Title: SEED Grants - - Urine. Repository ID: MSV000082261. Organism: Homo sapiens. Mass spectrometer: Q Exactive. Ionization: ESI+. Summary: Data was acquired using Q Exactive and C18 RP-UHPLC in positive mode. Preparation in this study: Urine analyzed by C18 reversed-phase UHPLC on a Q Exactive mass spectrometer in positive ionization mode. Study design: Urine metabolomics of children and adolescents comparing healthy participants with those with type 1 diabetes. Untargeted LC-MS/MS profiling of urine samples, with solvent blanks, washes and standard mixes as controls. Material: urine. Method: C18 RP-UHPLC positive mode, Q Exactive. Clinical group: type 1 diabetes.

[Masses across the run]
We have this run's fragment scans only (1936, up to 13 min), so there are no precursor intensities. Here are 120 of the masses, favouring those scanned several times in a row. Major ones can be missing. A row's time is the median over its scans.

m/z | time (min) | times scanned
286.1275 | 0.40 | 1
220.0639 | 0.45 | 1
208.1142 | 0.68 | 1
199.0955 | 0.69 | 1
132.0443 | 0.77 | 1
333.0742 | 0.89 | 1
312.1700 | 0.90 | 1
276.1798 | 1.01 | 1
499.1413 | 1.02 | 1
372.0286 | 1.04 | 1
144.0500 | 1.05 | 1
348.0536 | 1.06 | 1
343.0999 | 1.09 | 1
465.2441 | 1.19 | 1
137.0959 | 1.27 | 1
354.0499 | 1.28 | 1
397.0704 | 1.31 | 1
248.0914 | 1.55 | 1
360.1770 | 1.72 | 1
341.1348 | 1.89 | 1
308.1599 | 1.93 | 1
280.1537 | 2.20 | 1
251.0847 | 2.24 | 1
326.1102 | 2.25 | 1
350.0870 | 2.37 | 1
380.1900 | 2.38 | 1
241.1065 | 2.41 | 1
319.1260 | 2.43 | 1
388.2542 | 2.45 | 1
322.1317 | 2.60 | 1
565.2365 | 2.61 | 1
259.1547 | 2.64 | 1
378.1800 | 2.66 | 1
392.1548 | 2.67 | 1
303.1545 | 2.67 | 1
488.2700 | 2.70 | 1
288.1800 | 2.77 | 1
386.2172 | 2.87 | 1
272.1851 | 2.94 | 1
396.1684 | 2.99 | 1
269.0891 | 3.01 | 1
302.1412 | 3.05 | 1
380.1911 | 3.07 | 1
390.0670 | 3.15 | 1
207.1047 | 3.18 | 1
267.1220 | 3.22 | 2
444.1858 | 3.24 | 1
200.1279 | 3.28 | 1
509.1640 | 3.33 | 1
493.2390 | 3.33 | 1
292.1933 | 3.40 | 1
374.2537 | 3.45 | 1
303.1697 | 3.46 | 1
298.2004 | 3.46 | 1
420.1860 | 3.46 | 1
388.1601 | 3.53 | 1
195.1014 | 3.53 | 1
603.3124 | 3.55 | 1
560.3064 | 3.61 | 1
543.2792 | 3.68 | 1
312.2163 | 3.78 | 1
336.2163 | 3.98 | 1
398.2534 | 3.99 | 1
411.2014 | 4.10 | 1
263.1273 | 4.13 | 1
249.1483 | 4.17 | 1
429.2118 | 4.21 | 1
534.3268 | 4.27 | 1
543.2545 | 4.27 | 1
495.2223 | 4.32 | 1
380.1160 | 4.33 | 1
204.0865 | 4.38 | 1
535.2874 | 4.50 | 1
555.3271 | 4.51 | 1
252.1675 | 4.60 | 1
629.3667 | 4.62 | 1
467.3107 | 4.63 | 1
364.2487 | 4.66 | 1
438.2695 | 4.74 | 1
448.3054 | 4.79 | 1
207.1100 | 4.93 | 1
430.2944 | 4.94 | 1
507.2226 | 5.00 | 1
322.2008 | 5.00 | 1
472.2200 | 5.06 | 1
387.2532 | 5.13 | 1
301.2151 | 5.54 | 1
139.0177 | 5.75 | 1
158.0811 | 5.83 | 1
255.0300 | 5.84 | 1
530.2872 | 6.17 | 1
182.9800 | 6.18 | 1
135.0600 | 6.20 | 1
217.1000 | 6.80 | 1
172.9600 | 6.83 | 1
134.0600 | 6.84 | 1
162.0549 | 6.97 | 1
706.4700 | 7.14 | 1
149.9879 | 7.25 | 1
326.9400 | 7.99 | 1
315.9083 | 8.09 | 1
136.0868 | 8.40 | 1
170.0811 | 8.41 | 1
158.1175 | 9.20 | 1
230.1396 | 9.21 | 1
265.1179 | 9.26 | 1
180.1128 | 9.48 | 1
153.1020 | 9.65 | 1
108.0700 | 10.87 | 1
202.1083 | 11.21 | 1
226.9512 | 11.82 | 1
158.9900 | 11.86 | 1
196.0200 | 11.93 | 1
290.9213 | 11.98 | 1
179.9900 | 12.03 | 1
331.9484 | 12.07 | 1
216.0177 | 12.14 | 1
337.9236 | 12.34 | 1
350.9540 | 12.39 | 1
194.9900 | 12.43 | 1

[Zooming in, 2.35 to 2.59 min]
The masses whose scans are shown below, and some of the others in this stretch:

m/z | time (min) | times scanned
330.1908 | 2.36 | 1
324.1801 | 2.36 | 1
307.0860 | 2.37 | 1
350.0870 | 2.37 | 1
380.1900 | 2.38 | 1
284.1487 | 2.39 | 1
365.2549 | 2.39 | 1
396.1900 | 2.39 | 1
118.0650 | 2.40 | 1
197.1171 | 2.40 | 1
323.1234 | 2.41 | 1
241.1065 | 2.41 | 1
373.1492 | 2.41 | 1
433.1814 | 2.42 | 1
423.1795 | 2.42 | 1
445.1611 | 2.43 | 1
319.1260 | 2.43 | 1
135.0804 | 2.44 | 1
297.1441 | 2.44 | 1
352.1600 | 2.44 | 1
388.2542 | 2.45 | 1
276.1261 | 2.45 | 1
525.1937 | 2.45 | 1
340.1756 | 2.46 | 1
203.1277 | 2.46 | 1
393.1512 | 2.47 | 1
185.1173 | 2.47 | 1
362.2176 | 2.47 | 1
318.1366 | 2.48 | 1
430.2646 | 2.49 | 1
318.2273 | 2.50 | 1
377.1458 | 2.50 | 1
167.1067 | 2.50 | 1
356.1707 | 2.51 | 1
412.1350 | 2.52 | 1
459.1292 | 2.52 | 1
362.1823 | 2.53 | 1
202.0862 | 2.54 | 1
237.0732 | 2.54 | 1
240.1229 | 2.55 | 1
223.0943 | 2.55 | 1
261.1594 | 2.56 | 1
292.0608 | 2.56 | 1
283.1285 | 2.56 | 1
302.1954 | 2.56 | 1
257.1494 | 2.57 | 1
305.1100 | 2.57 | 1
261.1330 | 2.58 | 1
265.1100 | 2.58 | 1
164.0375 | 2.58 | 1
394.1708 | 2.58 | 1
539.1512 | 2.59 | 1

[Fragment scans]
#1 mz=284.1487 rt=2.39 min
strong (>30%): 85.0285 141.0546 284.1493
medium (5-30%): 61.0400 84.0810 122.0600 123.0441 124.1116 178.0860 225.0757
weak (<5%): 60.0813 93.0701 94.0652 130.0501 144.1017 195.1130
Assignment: Best ion formula, uncertain: C14H22NO5+. The call may need more than this one scan. Estimated probability 0.62.
Assigned peaks:
- 60.0813 = C3H10N+
- 84.0810 = C5H10N+
- 85.0285 = C4H5O2+
- 122.0600 = C7H8NO+
- 123.0441 = C7H7O2+
- 124.1116 = C8H14N+
- 130.0501 = C5H8NO3+
- 141.0546 = C7H9O3+
- 178.0860 = C10H12NO2+
- 225.0757 = C11H13O5+ (loss of C3H9N)
- 284.1493 = precursor

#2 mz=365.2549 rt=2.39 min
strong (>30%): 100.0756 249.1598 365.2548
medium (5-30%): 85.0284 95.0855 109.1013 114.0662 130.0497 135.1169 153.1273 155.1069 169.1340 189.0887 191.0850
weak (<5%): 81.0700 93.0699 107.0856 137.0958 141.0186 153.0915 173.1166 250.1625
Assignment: Candidate ion formulas, none certain: C19H33N4O3+, score 0.85. Top candidate: [M+H]+ of C19H32N4O3. Under C19H33N4O3+: assigned product ions: 249.1598 C14H21N2O2+, 191.0850 C15H11+, 173.1166 C9H17O3+, 169.1340 C9H17N2O+, 155.1069 C9H15O2+, 153.1273 C10H17O+, 153.0915 C9H13O2+, 137.0958 C9H13O+, 135.1169 C10H15+, 130.0497 C5H8NO3+, 114.0662 C4H8N3O+, 109.1013 C8H13+, 107.0856 C8H11+, 100.0756 C5H10NO+, 95.0855 C7H11+, 93.0699 C7H9+, 85.0284 C4H5O2+, 81.0700 C6H9+.

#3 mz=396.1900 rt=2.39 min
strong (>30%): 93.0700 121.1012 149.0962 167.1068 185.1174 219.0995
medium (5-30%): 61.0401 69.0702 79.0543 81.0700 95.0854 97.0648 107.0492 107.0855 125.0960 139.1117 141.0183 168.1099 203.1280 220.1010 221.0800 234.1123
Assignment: Low-mass fragments fit 149.0962 C10H13O+, 139.1117 C9H15O+, 125.0960 C8H13O+, 121.1012 C9H13+, 107.0855 C8H11+, 107.0492 C7H7O+, 97.0648 C6H9O+, 95.0854 C7H11+, 93.0700 C7H9+, 81.0700 C6H9+, 79.0543 C6H7+, 69.0702 C5H9+.

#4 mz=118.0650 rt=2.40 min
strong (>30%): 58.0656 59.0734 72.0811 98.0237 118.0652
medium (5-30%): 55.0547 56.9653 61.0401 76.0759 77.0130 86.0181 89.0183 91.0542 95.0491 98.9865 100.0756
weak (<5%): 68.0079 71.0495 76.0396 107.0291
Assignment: Best ion formula, uncertain: C8H8N+.

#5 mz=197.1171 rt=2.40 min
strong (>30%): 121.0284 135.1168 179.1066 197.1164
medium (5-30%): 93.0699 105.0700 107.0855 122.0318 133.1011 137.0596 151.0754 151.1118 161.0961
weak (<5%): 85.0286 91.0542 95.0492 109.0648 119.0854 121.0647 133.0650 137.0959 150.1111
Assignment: Ion formula C11H17O3+; adduct and structure open. This ion alone may not settle the call. Estimated probability 0.97.
Assigned peaks:
- 93.0699 = C7H9+
- 105.0700 = C8H9+ (loss of C3H8O3)
- 107.0855 = C8H11+ (loss of C3H6O3)
- 133.1011 = C10H13+ (loss of CH2O2 + H2O)
- 135.1168 = C10H15+ (loss of CH2O3)
- 137.0596 = C8H9O2+ (loss of C3H8O)
- 151.0754 = C9H11O2+ (loss of C2H6O)
- 151.1118 = C10H15O+ (loss of CH2O2)
- 161.0961 = C11H13O+ (loss of 2 H2O)
- 179.1066 = C11H15O2+ (loss of H2O)
- 197.1164 = precursor

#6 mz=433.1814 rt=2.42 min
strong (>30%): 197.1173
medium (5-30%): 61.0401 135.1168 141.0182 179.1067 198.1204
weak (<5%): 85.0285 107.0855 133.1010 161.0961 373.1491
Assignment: Candidate ion formulas, none certain: C18H29N2O10+, score 0.74. Under C18H29N2O10+: assigned ions: 197.1173 C11H17O3+, 179.1067 C11H15O2+, 161.0961 C11H13O+, 141.0182 C6H5O4+, 135.1168 C10H15+.

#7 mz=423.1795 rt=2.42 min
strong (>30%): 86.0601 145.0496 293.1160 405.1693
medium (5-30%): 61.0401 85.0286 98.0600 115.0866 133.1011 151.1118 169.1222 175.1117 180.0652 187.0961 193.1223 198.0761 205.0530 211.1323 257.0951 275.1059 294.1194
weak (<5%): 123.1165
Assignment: Tentatively CC(C)(CO)C(O)C(=O)NCCC(=O)NCCSC(=O)CC(O)CCC(=O)O (C17H30N2O8S, [M+H]+). Estimated probability 0.66.
Chance of each structure for C17H30N2O8S [M+H]+:
- 0.66 CC(C)(CO)C(O)C(=O)NCCC(=O)NCCSC(=O)CC(O)CCC(=O)O
- 0.34 none of these
Assigned peaks:
- 85.0286 = C4H5O2+
- 86.0601 = C4H8NO+
- 98.0600 = C5H8NO+
- 115.0866 = C5H11N2O+
- 123.1165 = C9H15+
- 133.1011 = C10H13+
- 145.0496 = C6H9O4+
- 151.1118 = C10H15O+
- 169.1222 = C10H17O2+
- 175.1117 = C12H15O+
- 180.0652 = C9H10NO3+
- 187.0961 = C9H15O4+
- 193.1223 = C12H17O2+
- 198.0761 = C9H12NO4+
- 205.0530 = C8H13O4S+
- 211.1323 = C12H19O3+
- 257.0951 = C11H17N2O3S+
- 275.1059 = C11H19N2O4S+
- 293.1160 = C11H21N2O5S+
- 405.1693 = C17H29N2O7S+ (loss of H2O)

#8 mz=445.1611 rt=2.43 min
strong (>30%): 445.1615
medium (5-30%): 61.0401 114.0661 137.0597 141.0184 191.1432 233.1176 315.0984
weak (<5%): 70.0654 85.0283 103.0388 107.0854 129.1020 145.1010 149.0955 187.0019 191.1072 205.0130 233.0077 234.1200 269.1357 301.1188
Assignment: Comes out with scan 7, and together they fit one molecule, C17H30N2O8S, as [M+H]+ there and [M+Na]+ here. Tentatively CC(C)(CO)C(O)C(=O)NCCC(=O)NCCSC(=O)CC(O)CCC(=O)O (C17H30N2O8S, [M+Na]+). This ion alone may not settle the call. Estimated probability 0.60.
Assigned peaks:
- 70.0654 = C4H8N+
- 85.0283 = C4H5O2+
- 103.0388 = C4H7O3+
- 107.0854 = C8H11+
- 129.1020 = C6H13N2O+
- 137.0597 = C8H9O2+
- 141.0184 = C6H5O4+
- 145.1010 = C11H13+
- 149.0955 = C10H13O+
- 191.1072 = C12H15O2+
- 191.1432 = C13H19O+
- 233.1176 = C14H17O3+
- 269.1357 = C12H22NaO5+
- 315.0984 = C11H20N2NaO5S+
- 445.1615 = precursor

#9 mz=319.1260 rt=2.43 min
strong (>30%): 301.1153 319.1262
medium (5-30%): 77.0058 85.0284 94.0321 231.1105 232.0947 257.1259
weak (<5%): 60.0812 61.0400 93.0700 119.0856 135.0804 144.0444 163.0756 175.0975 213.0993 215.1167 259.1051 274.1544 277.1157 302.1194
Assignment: C14H20N2NaO5+; most likely C14H20N2O5 as [M+Na]+. No structure assigned. Estimated probability 0.86.
Chance of each structure for C14H20N2O5 [M+Na]+:
- 0.13 CC(=O)NC(CCCCn1c(C=O)ccc1CO)C(=O)O (in silico)
- 0.10 CC=CC1CC(C(=O)O)N2C(=O)CC(O)C(NC(C)=O)C12
- 0.77 none of these
Assigned peaks:
- 60.0812 = C3H10N+
- 85.0284 = C4H5O2+
- 93.0700 = C7H9+
- 119.0856 = C9H11+
- 135.0804 = C9H11O+
- 144.0444 = C9H6NO+
- 163.0756 = C10H11O2+
- 175.0975 = C8H15O4+
- 213.0993 = C11H14N2NaO+
- 231.1105 = C11H16N2NaO2+ (loss of C3H4O3)
- 232.0947 = C11H15NNaO3+ (loss of C3H5NO2)
- 257.1259 = C13H18N2NaO2+ (loss of CH2O3)
- 277.1157 = C12H18N2NaO4+ (loss of C2H2O)
- 301.1153 = C14H18N2NaO4+ (loss of H2O)
- 319.1262 = precursor

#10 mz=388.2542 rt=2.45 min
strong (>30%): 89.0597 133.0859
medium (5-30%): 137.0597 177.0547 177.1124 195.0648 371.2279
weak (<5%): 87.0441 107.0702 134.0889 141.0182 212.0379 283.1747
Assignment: [M+NH4]+ of C16H34O9, probably Octaethylene glycol, OCCOCCOCCOCCOCCOCCOCCOCCO. Estimated probability 0.89. Likely class: Organooxygen compounds.
Chance of each structure for C16H34O9 [M+NH4]+:
- 0.89 Octaethylene glycol, OCCOCCOCCOCCOCCOCCOCCOCCO
- 0.11 none of these
Assigned peaks:
- 89.0597 = C4H9O2+ (piece *CCOCCO)
- 133.0859 = C6H13O3+ (piece *CCOCCOCCO)
- 137.0597 = C8H9O2+
- 177.0547 = C10H9O3+
- 177.1124 = C8H17O4+ (piece *CCOCCOCCOCCO)
- 195.0648 = C10H11O4+
- 371.2279 = C16H35O9+ (loss of NH3)

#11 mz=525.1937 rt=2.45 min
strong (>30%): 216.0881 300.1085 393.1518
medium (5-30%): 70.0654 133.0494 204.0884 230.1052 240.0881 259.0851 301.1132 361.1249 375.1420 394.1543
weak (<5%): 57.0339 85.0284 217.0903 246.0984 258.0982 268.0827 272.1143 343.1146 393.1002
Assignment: Tentatively COC(=O)NC(C(=O)OC)C(O)Cc1c(C)nc2n(C)c3c(ncn3C3OC(CO)C(O)C3O)c(=O)n12 (C21H28N6O10, [M+H]+). Estimated probability 0.59.
Chance of each structure for C21H28N6O10 [M+H]+:
- 0.59 COC(=O)NC(C(=O)OC)C(O)Cc1c(C)nc2n(C)c3c(ncn3C3OC(CO)C(O)C3O)c(=O)n12
- 0.41 none of these
Assigned peaks:
- 57.0339 = C3H5O+
- 70.0654 = C4H8N+
- 85.0284 = C4H5O2+
- 133.0494 = C5H9O4+
- 204.0884 = C9H10N5O+
- 216.0881 = C10H10N5O+
- 240.0881 = C12H10N5O+
- 246.0984 = C11H12N5O2+
- 375.1420 = C16H19N6O5+
- 393.1518 = C16H21N6O6+

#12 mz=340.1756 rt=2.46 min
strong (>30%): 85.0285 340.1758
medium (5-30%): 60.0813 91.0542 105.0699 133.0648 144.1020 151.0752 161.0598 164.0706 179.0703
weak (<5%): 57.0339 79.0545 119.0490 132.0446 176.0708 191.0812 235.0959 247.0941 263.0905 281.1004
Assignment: Tentatively the lipid CAR 10:4;O2 (C17H25NO6, [M+H]+). Estimated probability 0.54.
Assigned peaks:
- 60.0813 = C3H10N+
- 85.0285 = C4H5O2+
- 91.0542 = C7H7+
- 105.0699 = C8H9+
- 119.0490 = C8H7O+
- 133.0648 = C9H9O+
- 144.1020 = C7H14NO2+
- 151.0752 = C9H11O2+
- 161.0598 = C10H9O2+
- 164.0706 = C9H10NO2+
- 179.0703 = C10H11O3+
- 340.1758 = precursor

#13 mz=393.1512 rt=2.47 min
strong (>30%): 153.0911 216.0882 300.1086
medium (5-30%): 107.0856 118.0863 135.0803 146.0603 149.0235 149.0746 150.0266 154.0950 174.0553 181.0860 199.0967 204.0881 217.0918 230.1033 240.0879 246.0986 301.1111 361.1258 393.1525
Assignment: Tentatively COC(=O)NC(C(=O)OC)C(O)Cc1c(C)nc2n(C)c3nc[nH]c3c(=O)n12 (C16H20N6O6, [M+H]+). A better scan would help confirm this. Estimated probability 0.60.
Chance of each structure for C16H20N6O6 [M+H]+:
- 0.60 COC(=O)NC(C(=O)OC)C(O)Cc1c(C)nc2n(C)c3nc[nH]c3c(=O)n12
- 0.40 none of these
Assigned peaks:
- 107.0856 = C8H11+
- 118.0863 = C5H12NO2+
- 135.0803 = C9H11O+
- 146.0603 = C9H8NO+
- 149.0235 = C8H5O3+
- 153.0911 = C9H13O2+
- 174.0553 = C10H8NO2+
- 181.0860 = C10H13O3+
- 199.0967 = C10H15O4+
- 204.0881 = C9H10N5O+
- 216.0882 = C10H10N5O+
- 240.0879 = C12H10N5O+
- 246.0986 = C11H12N5O2+
- 300.1086 = C14H14N5O3+ (loss of C2H7NO3)
- 361.1258 = C15H17N6O5+ (loss of CH4O)
- 393.1525 = precursor

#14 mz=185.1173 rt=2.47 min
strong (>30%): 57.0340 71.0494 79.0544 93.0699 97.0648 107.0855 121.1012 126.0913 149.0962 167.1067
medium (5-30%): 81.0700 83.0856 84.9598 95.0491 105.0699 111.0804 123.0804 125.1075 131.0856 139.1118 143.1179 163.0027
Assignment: C10H17O3+; most likely C10H16O3 as [M+H]+. No structure assigned. Estimated probability 0.78.
Assigned peaks:
- 57.0340 = C3H5O+
- 71.0494 = C4H7O+
- 79.0544 = C6H7+
- 81.0700 = C6H9+
- 83.0856 = C6H11+
- 93.0699 = C7H9+ (loss of C3H8O3)
- 95.0491 = C6H7O+ (loss of C4H10O2)
- 97.0648 = C6H9O+ (loss of C4H8O2)
- 105.0699 = C8H9+
- 107.0855 = C8H11+ (loss of C2H6O3)
- 111.0804 = C7H11O+ (loss of C3H6O2)
- 121.1012 = C9H13+ (loss of CH2O2 + H2O)
- 123.0804 = C8H11O+ (loss of C2H6O2)
- 131.0856 = C10H11+ (loss of 3 H2O)
- 139.1118 = C9H15O+ (loss of CH2O2)
- 149.0962 = C10H13O+ (loss of 2 H2O)
- 167.1067 = C10H15O2+ (loss of H2O)

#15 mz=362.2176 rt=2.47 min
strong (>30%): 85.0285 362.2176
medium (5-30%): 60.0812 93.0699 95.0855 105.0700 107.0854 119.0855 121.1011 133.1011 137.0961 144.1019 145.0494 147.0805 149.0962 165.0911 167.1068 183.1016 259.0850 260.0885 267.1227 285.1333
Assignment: Tentatively the lipid CAR 10:1;O3 (C17H31NO7, [M+H]+). Estimated probability 0.51.
Assigned peaks:
- 60.0812 = C3H10N+
- 85.0285 = C4H5O2+
- 93.0699 = C7H9+
- 95.0855 = C7H11+
- 105.0700 = C8H9+
- 107.0854 = C8H11+
- 119.0855 = C9H11+
- 121.1011 = C9H13+
- 133.1011 = C10H13+
- 137.0961 = C9H13O+
- 144.1019 = C7H14NO2+
- 145.0494 = C6H9O4+
- 147.0805 = C10H11O+
- 149.0962 = C10H13O+
- 165.0911 = C10H13O2+
- 167.1068 = C10H15O2+
- 183.1016 = C10H15O3+
- 267.1227 = C14H19O5+
- 285.1333 = C14H21O6+
- 362.2176 = precursor

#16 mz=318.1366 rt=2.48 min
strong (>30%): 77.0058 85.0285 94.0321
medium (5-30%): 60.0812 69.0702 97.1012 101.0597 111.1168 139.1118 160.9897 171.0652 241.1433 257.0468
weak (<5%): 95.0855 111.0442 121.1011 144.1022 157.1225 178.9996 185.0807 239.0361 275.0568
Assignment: Candidate ion formulas, none certain: C14H24NO5S+, score 0.73. Top candidate: [M+H]+ of C14H23NO5S. Under C14H24NO5S+: fragments: 241.1433 C13H21O4+, 171.0652 C8H11O4+, 160.9897 C5H5O4S+, 144.1022 C7H14NO2+, 139.1118 C9H15O+, 111.1168 C8H15+, 101.0597 C5H9O2+, 97.1012 C7H13+, 94.0321 C2H8NOS+, 85.0285 C4H5O2+, 77.0058 C2H5OS+, 69.0702 C5H9+, 60.0812 C3H10N+.

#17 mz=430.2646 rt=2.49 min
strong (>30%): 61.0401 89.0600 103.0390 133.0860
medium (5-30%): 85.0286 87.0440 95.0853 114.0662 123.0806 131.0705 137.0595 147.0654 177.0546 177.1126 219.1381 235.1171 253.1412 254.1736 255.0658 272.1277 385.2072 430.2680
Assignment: Tentatively CCOC(=O)COCCOCCOCCOCCOCCOCCOCCO (C18H36O10, [M+NH4]+). Estimated probability 0.63. Likely class: Carboxylic acids and derivatives. A better scan would help confirm this.
Chance of each structure for C18H36O10 [M+NH4]+:
- 0.63 CCOC(=O)COCCOCCOCCOCCOCCOCCOCCO
- 0.05 COC(=O)CCOCCOCCOCCOCCOCCOCCOCCO
- 0.32 none of these
Assigned peaks:
- 85.0286 = C4H5O2+
- 87.0440 = C4H7O2+
- 89.0600 = C4H9O2+
- 95.0853 = C7H11+
- 103.0390 = C4H7O3+
- 123.0806 = C8H11O+
- 131.0705 = C6H11O3+
- 133.0860 = C6H13O3+
- 137.0595 = C8H9O2+
- 147.0654 = C6H11O4+
- 177.0546 = C10H9O3+
- 177.1126 = C8H17O4+
- 219.1381 = C14H19O2+
- 235.1171 = C10H19O6+
- 385.2072 = C16H33O10+ (loss of C2H7N)
- 430.2680 = precursor

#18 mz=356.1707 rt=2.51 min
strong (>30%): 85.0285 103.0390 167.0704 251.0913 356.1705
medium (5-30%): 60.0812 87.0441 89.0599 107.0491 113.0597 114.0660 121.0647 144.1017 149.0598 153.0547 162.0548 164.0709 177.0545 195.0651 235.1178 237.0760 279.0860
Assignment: Best ion formula, uncertain: C17H26NO7+. Estimated probability 0.81.
Assigned peaks:
- 60.0812 = C3H10N+
- 85.0285 = C4H5O2+
- 87.0441 = C4H7O2+
- 89.0599 = C4H9O2+
- 103.0390 = C4H7O3+
- 107.0491 = C7H7O+
- 113.0597 = C6H9O2+
- 121.0647 = C8H9O+
- 144.1017 = C7H14NO2+
- 149.0598 = C9H9O2+
- 153.0547 = C8H9O3+
- 162.0548 = C9H8NO2+
- 164.0709 = C9H10NO2+
- 167.0704 = C9H11O3+
- 177.0545 = C10H9O3+
- 195.0651 = C10H11O4+
- 235.1178 = C10H19O6+
- 237.0760 = C12H13O5+
- 251.0913 = C13H15O5+
- 279.0860 = C14H15O6+
- 356.1705 = precursor

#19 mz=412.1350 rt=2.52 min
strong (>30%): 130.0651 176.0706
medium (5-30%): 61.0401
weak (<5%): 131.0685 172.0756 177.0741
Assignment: Candidate ion formulas, none certain: C17H22N3O9+, score 0.89. Top candidate: [M+H]+ of C17H21N3O9. Under C17H22N3O9+: assigned ions: 176.0706 C10H10NO2+, 130.0651 C9H8N+.

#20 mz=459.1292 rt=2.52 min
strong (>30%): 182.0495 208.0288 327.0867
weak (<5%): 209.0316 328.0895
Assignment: [M+H]+ of C16H22N6O8S, probably CSc1nc(NC(=O)NC(C(=O)O)C(C)O)c2ncn(C3OC(CO)C(O)C3O)c2n1. Estimated probability 0.74. Likely class: Purine nucleosides.
Chance of each structure for C16H22N6O8S [M+H]+:
- 0.74 CSc1nc(NC(=O)NC(C(=O)O)C(C)O)c2ncn(C3OC(CO)C(O)C3O)c2n1
- 0.26 none of these
Assigned peaks:
- 182.0495 = C6H8N5S+
- 208.0288 = C7H6N5OS+
- 327.0867 = C11H15N6O4S+ (piece *n1cnc2c(NC(=O)NC(C(=O)O)C(C)O)nc(SC)nc21)

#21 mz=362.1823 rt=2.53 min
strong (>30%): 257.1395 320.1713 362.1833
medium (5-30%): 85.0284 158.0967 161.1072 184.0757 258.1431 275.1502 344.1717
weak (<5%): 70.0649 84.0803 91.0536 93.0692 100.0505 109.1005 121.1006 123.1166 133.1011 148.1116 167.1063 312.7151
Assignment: Candidate ion formulas, none certain: C17H24N5O4+, score 0.88. Top candidate: [M+H]+ of C17H23N5O4. Under C17H24N5O4+: fragment formulas: 344.1717 C17H22N5O3+, 320.1713 C15H22N5O3+, 275.1502 C14H19N4O2+, 257.1395 C14H17N4O+, 184.0757 C12H10NO+, 161.1072 C10H13N2+, 158.0967 C11H12N+, 85.0284 C4H5O2+. Mass differences fit C2H2O to 320.1713.

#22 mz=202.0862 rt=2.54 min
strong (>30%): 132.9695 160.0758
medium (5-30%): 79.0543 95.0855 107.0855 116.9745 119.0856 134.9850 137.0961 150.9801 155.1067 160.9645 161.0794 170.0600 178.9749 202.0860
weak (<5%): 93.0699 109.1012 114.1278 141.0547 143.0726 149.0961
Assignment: Best ion formula, uncertain: C12H12NO2+.

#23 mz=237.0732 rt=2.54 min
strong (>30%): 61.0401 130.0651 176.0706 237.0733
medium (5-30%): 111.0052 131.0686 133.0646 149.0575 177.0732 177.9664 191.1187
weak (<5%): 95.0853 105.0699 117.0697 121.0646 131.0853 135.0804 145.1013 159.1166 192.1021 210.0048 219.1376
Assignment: Best ion formula, uncertain: C10H14NaO5+. Some main peaks are unassigned, so the spectrum may be mixed.

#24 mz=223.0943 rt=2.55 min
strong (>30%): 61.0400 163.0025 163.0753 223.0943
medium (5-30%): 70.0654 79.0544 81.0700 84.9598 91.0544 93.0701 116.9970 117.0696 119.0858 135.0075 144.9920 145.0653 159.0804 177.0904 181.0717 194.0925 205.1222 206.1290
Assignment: Ion formula C10H16NaO4+; adduct and structure open. This ion alone may not settle the call.

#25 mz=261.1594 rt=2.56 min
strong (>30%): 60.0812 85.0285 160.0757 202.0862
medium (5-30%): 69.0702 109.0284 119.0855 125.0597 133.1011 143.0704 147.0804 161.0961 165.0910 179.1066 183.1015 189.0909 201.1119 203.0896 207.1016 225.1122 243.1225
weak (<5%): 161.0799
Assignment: [M]+ of C15H21N2O2, probably COC(=O)C(Cc1c[nH]c2ccccc12)[N+](C)(C)C. Estimated probability 0.72.
Chance of each structure for C15H21N2O2 [M]+:
- 0.72 COC(=O)C(Cc1c[nH]c2ccccc12)[N+](C)(C)C
- 0.28 none of these
Assigned peaks:
- 60.0812 = C3H10N+ protonated trimethylamine
- 69.0702 = C5H9+
- 85.0285 = C4H5O2+
- 109.0284 = C6H5O2+
- 119.0855 = C9H11+
- 125.0597 = C7H9O2+
- 133.1011 = C10H13+
- 147.0804 = C10H11O+
- 160.0757 = C10H10NO+
- 161.0961 = C11H13O+
- 165.0910 = C10H13O2+ (loss of C5H8N2)
- 179.1066 = C11H15O2+ (loss of C4H6N2)
- 189.0909 = C12H13O2+ (loss of C3H8N2)
- 202.0862 = C12H12NO2+ (piece *C(Cc1c[nH]c2ccccc12)C(=O)OC)

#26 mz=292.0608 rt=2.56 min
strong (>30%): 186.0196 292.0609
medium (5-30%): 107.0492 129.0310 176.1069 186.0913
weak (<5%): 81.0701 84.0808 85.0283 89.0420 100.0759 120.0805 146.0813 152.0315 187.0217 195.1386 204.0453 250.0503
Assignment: Best ion formula, uncertain: C12H15NNaO4S+. Estimated probability 0.51.
Assigned peaks:
- 100.0759 = C5H10NO+
- 107.0492 = C7H7O+
- 129.0310 = C7H6NaO+
- 146.0813 = C6H12NO3+
- 152.0315 = C5H7NNaO3+
- 176.1069 = C11H14NO+
- 186.0196 = C5H9NNaO3S+
- 186.0913 = C12H12NO+
- 292.0609 = precursor

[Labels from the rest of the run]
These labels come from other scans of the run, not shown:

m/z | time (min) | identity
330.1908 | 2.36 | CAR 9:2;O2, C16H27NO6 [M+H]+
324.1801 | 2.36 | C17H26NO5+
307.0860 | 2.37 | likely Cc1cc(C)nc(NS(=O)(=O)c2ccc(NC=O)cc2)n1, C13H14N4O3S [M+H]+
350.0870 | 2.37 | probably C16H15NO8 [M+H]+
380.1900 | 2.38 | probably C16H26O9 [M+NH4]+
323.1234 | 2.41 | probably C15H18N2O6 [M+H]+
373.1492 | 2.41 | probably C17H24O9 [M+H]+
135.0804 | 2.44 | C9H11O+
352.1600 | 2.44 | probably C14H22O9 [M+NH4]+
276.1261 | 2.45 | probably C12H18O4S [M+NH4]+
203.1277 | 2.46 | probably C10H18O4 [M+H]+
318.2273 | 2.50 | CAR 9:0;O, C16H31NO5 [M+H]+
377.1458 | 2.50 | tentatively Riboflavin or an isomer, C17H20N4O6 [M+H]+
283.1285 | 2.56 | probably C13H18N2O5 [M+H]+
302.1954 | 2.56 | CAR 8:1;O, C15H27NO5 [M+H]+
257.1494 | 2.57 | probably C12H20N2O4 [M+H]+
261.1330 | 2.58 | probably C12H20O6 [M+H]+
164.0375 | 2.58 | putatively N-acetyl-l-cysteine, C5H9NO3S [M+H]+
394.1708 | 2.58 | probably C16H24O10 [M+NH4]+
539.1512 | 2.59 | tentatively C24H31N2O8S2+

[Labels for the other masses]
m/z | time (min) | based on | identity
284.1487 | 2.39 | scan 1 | tentatively C14H22NO5+
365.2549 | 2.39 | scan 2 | unknown
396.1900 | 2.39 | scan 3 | unknown
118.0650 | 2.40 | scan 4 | tentatively C8H8N+
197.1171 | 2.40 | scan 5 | probably C11H17O3+
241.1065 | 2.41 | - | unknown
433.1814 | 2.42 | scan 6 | unknown
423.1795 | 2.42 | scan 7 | tentatively CC(C)(CO)C(O)C(=O)NCCC(=O)NCCSC(=O)CC(O)CCC(=O)O, C17H30N2O8S [M+H]+
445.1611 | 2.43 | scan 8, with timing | probably [M+Na]+ of the molecule that gives 423.1795 (C17H30N2O8S)
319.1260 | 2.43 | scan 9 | probably C14H20N2O5 [M+Na]+
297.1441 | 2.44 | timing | probably [M+H]+ of the molecule that gives 319.1260 (C14H20N2O5)
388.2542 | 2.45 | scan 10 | likely Octaethylene glycol, C16H34O9 [M+NH4]+, usually a lab contaminant
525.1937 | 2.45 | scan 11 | tentatively COC(=O)NC(C(=O)OC)C(O)Cc1c(C)nc2n(C)c3c(ncn3C3OC(CO)C(O)C3O)c(=O)n12, C21H28N6O10 [M+H]+
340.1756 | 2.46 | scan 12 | tentatively CAR 10:4;O2, C17H25NO6 [M+H]+
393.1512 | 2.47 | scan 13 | tentatively COC(=O)NC(C(=O)OC)C(O)Cc1c(C)nc2n(C)c3nc[nH]c3c(=O)n12, C16H20N6O6 [M+H]+
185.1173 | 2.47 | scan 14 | probably C10H16O3 [M+H]+
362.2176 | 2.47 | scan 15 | tentatively CAR 10:1;O3, C17H31NO7 [M+H]+
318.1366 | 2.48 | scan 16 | unknown
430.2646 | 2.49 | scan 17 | tentatively CCOC(=O)COCCOCCOCCOCCOCCOCCOCCO, C18H36O10 [M+NH4]+, usually a lab contaminant
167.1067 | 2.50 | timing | probably [M+H-2H2O]+ of the molecule that gives 203.1277 (C10H18O4)
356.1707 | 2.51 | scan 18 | tentatively C17H26NO7+
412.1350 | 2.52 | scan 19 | unknown
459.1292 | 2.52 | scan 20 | likely CSc1nc(NC(=O)NC(C(=O)O)C(C)O)c2ncn(C3OC(CO)C(O)C3O)c2n1, C16H22N6O8S [M+H]+
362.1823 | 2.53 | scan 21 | unknown
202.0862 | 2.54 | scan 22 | tentatively C12H12NO2+
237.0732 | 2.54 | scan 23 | tentatively C10H14NaO5+ (the spectrum may be mixed)
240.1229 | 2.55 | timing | probably [M+H-NH3]+ of the molecule that gives 257.1494 (C12H20N2O4)
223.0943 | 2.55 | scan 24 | probably C10H16NaO4+
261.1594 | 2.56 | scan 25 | likely COC(=O)C(Cc1c[nH]c2ccccc12)[N+](C)(C)C, C15H21N2O2 [M]+
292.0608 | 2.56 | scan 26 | tentatively C12H15NNaO4S+
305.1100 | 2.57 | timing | probably [M+Na]+ of the molecule that gives 283.1285 (C13H18N2O5)
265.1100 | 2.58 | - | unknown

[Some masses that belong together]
- At 2.42 min, 2 masses probably come from one molecule, tentatively CC(C)(CO)C(O)C(=O)NCCC(=O)NCCSC(=O)CC(O)CCC(=O)O (C17H30N2O8S): 423.1795 [M+H]+ and 445.1611 [M+Na]+.
- At 2.43 min, 2 masses probably come from one molecule, C14H20N2O5: 319.1260 [M+Na]+ and 297.1441 [M+H]+.
- At 2.46 min, 2 masses probably come from one molecule, C10H18O4: 203.1277 [M+H]+ and 167.1067 [M+H-2H2O]+.
- At 2.56 min, 2 masses probably come from one molecule, C13H18N2O5: 283.1285 [M+H]+ and 305.1100 [M+Na]+.
- At 2.57 min, 2 masses probably come from one molecule, C12H20N2O4: 257.1494 [M+H]+ and 240.1229 [M+H-NH3]+.